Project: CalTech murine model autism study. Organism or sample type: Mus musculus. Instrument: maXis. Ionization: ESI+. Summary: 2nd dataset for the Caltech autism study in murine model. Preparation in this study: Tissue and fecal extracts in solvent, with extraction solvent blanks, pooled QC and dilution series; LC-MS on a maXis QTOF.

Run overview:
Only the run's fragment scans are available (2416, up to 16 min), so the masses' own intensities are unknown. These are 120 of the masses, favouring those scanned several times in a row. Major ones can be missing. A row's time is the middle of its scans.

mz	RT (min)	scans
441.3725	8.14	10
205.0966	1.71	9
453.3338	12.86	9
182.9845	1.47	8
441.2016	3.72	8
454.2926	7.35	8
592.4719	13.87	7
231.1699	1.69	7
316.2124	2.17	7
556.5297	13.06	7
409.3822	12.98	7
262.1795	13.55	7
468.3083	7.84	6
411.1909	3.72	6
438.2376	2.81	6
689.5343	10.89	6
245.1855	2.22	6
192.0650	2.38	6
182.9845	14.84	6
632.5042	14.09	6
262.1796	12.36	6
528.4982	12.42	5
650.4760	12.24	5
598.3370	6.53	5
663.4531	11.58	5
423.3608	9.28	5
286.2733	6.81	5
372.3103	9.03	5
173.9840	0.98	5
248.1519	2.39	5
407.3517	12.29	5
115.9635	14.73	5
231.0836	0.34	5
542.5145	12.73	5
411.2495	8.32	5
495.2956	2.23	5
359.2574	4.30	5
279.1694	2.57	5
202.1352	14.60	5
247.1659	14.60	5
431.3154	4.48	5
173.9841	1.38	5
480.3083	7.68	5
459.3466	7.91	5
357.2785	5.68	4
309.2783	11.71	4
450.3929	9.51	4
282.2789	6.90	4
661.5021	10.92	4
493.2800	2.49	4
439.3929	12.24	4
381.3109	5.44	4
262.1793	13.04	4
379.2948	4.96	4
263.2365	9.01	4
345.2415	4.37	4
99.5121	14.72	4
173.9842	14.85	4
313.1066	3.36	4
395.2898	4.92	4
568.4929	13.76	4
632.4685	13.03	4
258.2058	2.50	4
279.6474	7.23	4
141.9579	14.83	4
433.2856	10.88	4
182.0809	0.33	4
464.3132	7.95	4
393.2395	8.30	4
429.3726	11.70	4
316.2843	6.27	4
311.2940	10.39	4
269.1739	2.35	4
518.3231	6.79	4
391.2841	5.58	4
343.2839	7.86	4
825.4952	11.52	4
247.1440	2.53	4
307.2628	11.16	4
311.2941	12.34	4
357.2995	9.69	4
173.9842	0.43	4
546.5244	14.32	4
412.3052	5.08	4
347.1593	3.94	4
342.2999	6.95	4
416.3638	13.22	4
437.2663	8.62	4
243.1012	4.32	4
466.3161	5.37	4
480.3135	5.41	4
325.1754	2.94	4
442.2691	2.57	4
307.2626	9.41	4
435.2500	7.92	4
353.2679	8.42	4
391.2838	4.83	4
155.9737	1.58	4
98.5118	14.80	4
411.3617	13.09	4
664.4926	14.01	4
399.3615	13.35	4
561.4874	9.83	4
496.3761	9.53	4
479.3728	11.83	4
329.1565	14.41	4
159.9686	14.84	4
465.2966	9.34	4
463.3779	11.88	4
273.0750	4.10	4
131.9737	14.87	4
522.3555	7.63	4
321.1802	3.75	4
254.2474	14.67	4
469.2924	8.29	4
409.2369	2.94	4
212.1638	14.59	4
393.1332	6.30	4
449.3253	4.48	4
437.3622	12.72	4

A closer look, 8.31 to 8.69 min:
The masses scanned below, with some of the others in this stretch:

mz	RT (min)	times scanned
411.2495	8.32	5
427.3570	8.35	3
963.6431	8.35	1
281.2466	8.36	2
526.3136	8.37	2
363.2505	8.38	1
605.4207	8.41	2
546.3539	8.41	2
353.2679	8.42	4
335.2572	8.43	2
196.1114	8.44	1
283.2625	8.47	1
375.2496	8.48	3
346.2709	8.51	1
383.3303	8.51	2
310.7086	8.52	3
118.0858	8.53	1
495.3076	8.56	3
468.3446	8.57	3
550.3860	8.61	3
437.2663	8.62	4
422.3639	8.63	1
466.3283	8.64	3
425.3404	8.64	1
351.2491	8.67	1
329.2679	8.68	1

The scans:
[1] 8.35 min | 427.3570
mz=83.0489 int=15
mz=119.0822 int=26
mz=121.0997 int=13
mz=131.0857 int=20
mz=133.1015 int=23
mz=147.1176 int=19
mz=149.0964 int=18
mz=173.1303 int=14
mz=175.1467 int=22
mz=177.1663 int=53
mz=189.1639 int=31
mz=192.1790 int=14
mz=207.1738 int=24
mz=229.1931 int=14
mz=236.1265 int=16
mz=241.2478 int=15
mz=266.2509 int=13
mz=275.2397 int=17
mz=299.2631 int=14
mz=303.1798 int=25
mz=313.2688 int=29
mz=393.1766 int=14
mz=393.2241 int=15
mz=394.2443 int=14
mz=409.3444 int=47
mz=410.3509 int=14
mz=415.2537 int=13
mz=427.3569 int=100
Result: Best ion formula, uncertain: C29H47O2+.

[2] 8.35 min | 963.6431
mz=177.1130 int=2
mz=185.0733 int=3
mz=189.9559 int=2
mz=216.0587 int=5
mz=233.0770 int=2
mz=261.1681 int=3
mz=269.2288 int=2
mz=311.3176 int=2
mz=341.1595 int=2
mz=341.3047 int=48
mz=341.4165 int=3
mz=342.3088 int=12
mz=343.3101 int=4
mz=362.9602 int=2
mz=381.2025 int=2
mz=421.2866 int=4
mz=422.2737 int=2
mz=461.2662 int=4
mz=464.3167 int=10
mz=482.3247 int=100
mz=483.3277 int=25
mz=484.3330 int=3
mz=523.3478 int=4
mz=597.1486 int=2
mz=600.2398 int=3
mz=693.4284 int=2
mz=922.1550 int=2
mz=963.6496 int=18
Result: Best ion formula, uncertain: C46H97N2O14P2+. (p = 0.85). Likely class: Glycerophospholipids.
Assigned peaks: 341.3047: C21H41O3+; 963.6496: C46H97N2O14P2+ (precursor)

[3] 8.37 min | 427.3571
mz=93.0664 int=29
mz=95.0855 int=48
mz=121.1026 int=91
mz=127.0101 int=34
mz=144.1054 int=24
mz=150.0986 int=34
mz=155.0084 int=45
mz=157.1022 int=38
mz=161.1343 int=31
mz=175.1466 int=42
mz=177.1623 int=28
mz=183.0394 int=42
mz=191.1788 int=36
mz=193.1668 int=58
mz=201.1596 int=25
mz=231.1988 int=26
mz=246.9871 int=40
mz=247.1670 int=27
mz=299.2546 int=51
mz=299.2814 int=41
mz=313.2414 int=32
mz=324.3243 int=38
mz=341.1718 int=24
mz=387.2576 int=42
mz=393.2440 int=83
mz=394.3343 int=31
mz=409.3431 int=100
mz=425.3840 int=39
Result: Low-mass fragments fit 95.0855 C7H11+.

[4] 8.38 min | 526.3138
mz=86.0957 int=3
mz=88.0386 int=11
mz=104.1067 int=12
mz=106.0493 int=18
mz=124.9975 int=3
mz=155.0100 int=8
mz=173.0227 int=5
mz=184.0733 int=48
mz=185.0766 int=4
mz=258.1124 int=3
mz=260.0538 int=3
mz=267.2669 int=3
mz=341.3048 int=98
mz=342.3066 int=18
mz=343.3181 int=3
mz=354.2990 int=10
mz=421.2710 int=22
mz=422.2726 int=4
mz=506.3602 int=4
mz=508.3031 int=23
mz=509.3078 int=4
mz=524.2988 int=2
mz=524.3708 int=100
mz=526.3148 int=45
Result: Composition C24H49NO9P+; not identified further. (p = 1.00).
Assigned peaks: 88.0386: C3H6NO2+; 104.1067: C5H14NO+; 106.0493: C3H8NO3+; 155.0100: C3H8O5P+; 184.0733: C5H15NO4P+; 341.3048: C21H41O3+; 354.2990: C21H40NO3+; 421.2710: C21H42O6P+; 508.3031: C24H47NO8P+; 526.3148: C24H49NO9P+ (precursor)

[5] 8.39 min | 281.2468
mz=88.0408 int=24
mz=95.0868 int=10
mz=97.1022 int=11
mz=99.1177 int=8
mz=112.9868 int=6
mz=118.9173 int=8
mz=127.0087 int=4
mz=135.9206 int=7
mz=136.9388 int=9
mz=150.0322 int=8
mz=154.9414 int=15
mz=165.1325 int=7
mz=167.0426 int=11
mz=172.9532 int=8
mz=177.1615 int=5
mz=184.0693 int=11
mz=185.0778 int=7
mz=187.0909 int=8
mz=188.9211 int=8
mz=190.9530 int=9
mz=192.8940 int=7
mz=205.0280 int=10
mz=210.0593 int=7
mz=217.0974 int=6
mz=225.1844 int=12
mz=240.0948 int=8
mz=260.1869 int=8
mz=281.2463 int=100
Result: Best ion formula, uncertain: C18H33O2+.

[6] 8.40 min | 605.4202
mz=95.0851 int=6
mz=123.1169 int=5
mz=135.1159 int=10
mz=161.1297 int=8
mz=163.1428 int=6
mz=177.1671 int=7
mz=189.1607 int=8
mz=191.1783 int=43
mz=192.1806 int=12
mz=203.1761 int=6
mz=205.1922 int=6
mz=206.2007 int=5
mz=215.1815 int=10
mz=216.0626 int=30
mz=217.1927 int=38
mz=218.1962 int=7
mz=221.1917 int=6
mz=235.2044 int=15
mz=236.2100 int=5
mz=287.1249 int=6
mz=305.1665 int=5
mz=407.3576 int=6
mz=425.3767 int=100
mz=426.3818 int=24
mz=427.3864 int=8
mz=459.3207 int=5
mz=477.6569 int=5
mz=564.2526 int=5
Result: Low-mass fragments fit 135.1159 C10H15+, 123.1169 C9H15+, 95.0851 C7H11+.

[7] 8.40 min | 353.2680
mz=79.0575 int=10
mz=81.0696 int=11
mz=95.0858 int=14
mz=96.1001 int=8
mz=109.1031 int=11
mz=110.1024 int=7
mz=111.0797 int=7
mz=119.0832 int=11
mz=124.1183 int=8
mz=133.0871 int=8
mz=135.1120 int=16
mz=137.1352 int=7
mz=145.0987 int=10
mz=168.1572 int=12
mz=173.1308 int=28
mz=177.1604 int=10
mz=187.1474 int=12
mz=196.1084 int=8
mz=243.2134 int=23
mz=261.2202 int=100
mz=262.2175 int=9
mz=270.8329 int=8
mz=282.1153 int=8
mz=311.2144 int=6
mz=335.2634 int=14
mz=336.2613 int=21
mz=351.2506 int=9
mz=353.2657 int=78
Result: Low-mass fragments fit 135.1120 C5H15N2O2+, 95.0858 C7H11+, 81.0696 C6H9+. Ranked ion formulas (unconfirmed): C21H37O4+, score 0.20. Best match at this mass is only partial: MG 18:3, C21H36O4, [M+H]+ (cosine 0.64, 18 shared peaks).

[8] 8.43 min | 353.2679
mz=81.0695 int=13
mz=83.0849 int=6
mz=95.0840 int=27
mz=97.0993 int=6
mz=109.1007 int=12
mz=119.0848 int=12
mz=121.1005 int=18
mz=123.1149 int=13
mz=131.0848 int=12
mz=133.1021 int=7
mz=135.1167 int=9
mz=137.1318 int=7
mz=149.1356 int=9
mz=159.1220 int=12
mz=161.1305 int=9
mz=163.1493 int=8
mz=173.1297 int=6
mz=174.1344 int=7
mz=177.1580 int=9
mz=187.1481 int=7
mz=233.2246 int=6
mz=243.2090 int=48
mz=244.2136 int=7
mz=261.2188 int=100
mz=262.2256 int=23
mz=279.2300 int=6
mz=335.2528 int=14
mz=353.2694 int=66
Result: Composition C21H37O4+; not identified further. This scan alone may not settle the call.

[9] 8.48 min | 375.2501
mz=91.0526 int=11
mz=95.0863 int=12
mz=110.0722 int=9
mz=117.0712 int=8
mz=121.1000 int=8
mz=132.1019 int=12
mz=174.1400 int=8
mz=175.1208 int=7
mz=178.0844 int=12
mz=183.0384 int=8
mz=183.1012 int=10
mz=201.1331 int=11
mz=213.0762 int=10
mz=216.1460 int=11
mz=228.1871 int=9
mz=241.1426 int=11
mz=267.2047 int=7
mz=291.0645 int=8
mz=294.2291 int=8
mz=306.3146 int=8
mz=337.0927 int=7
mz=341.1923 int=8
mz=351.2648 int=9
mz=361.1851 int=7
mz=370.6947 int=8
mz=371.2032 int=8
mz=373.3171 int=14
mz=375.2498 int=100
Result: Composition C21H36NaO4+; not identified further. This ion alone may not settle the call.

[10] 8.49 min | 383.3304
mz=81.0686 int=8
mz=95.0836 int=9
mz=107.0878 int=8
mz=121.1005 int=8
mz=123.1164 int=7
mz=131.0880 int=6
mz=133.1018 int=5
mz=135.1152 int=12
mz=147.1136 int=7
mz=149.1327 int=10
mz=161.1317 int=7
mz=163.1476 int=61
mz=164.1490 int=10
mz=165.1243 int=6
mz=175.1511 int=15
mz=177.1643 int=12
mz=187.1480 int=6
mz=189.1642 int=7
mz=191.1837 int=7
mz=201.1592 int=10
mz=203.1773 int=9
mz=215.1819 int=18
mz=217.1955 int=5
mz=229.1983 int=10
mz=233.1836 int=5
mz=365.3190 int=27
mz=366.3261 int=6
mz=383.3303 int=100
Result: Composition C27H43O+; not identified further. This scan alone may not settle the call. (p = 0.91).
Assigned peaks: 121.1005: C9H13+; 123.1164: C9H15+; 133.1018: C10H13+; 149.1327: C11H17+; 161.1317: C12H17+; 163.1476: C12H19+; 177.1643: C13H21+; 187.1480: C14H19+; 189.1642: C14H21+; 217.1955: C16H25+; 365.3190: C27H41+; 383.3303: C27H43O+ (precursor)

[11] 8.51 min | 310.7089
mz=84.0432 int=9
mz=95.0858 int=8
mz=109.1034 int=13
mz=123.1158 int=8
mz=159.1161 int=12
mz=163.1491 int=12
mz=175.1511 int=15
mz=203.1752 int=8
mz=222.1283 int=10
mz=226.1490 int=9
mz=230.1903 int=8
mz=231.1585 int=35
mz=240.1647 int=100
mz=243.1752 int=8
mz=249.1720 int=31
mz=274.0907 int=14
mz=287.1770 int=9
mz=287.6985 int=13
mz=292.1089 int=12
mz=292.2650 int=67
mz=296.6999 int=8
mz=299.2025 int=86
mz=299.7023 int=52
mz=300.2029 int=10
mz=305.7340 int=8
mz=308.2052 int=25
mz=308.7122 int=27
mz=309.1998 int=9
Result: Low-mass fragments fit 95.0858 C7H11+.

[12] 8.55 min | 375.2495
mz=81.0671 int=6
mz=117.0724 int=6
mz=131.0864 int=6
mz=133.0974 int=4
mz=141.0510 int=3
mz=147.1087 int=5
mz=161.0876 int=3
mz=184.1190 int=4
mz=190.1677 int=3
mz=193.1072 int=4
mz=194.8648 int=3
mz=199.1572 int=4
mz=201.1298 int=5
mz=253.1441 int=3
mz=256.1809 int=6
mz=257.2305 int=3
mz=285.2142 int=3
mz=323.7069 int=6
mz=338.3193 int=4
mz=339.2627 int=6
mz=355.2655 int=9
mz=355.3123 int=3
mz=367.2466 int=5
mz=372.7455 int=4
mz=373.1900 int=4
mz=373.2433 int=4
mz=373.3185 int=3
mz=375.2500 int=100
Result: Best ion formula, uncertain: C21H36NaO4+. This ion alone may not settle the call.

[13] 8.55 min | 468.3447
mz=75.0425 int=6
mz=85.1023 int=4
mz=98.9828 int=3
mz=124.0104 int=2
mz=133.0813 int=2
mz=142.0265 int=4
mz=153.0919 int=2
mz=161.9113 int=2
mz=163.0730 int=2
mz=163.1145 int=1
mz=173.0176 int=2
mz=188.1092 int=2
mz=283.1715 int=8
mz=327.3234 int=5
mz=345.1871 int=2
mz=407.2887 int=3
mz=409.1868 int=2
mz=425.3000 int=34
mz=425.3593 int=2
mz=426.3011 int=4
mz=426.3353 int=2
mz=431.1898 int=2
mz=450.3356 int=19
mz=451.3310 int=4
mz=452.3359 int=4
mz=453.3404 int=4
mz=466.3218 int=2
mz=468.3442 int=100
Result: Tentatively the lipid LPE O-18:0 (C23H50NO6P, [M+H]+).

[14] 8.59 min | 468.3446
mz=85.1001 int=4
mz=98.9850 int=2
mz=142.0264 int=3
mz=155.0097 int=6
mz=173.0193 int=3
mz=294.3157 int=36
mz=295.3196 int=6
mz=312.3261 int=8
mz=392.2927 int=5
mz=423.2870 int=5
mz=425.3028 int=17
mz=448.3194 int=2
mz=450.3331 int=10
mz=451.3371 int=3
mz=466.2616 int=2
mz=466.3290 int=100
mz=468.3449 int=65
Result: Composition C23H51NO6P+; not identified further.

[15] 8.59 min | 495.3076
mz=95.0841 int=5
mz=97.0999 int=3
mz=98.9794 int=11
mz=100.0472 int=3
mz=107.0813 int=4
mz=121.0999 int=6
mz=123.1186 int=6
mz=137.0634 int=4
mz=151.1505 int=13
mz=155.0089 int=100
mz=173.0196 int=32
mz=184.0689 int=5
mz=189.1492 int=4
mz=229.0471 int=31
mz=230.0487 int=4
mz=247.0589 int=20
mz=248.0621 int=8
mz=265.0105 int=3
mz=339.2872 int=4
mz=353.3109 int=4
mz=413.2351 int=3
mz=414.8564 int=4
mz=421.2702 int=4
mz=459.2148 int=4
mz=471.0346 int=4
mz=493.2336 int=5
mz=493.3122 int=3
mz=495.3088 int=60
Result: Composition C24H48O8P+; not identified further. This scan alone may not settle the call.

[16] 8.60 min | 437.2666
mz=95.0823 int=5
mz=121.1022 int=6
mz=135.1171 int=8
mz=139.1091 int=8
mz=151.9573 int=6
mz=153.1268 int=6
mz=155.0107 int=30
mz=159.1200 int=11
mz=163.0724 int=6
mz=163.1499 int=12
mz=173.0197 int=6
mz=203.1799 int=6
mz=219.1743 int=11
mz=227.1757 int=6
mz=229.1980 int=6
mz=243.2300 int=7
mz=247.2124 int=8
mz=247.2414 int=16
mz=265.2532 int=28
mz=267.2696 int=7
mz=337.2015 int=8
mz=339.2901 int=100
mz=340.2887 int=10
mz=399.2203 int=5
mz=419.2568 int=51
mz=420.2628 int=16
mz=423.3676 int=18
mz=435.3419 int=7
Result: Best ion formula, uncertain: C21H42O7P+.

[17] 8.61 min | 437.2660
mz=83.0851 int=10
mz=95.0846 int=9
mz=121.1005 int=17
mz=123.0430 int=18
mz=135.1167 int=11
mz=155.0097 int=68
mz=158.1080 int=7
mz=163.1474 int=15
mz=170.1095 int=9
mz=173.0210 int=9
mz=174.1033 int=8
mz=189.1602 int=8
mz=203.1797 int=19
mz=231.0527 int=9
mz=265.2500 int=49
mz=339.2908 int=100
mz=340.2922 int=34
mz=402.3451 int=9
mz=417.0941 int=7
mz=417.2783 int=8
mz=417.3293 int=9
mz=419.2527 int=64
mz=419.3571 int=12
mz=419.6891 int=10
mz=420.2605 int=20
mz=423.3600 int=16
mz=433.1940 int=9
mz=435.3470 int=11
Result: Composition C21H42O7P+; not identified further.

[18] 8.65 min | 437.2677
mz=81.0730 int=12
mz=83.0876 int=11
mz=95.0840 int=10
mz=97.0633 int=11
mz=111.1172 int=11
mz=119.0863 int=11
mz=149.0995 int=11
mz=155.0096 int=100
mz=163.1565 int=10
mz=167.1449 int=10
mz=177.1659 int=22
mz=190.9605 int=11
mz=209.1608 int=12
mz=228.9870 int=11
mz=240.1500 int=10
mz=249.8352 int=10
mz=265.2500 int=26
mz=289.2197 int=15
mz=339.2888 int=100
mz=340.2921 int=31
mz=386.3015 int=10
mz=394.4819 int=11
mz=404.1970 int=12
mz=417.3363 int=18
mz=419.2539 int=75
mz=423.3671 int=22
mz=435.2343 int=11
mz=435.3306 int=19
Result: Composition C21H42O7P+; not identified further. This scan alone may not settle the call.

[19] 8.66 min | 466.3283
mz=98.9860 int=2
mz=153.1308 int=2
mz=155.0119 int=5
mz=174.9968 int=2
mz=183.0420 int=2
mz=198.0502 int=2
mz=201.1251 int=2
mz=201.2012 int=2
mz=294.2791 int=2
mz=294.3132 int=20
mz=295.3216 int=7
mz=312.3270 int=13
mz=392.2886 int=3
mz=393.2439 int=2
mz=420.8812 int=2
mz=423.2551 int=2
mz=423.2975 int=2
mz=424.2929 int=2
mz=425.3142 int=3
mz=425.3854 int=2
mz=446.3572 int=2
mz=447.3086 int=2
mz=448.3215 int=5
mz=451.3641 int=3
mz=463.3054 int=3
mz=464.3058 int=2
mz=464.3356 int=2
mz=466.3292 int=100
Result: Composition C23H49NO6P+; not identified further.

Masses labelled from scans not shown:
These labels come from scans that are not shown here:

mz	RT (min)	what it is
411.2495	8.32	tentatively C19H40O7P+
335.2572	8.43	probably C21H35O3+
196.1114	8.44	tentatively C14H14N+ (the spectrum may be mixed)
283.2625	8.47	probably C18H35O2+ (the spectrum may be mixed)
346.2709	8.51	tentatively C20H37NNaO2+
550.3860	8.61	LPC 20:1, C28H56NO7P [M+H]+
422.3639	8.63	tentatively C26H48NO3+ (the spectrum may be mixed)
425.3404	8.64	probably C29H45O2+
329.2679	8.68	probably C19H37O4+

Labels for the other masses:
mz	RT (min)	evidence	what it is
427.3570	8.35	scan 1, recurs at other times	tentatively C29H47O2+ (perhaps background, or a peak's tail)
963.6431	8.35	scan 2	tentatively C46H97N2O14P2+
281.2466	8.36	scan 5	tentatively C18H33O2+
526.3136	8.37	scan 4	C24H49NO9P+
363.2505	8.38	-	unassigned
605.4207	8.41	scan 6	unassigned
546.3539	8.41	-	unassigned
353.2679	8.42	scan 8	probably C21H37O4+
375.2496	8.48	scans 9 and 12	probably C21H36NaO4+
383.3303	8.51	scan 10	probably C27H43O+
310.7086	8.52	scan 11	unassigned
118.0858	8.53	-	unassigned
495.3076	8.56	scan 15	probably C24H48O8P+
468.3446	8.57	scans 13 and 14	tentatively LPE O-18:0, C23H50NO6P [M+H]+
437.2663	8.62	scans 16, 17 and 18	tentatively C21H42O7P+
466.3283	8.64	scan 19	probably C23H49NO6P+
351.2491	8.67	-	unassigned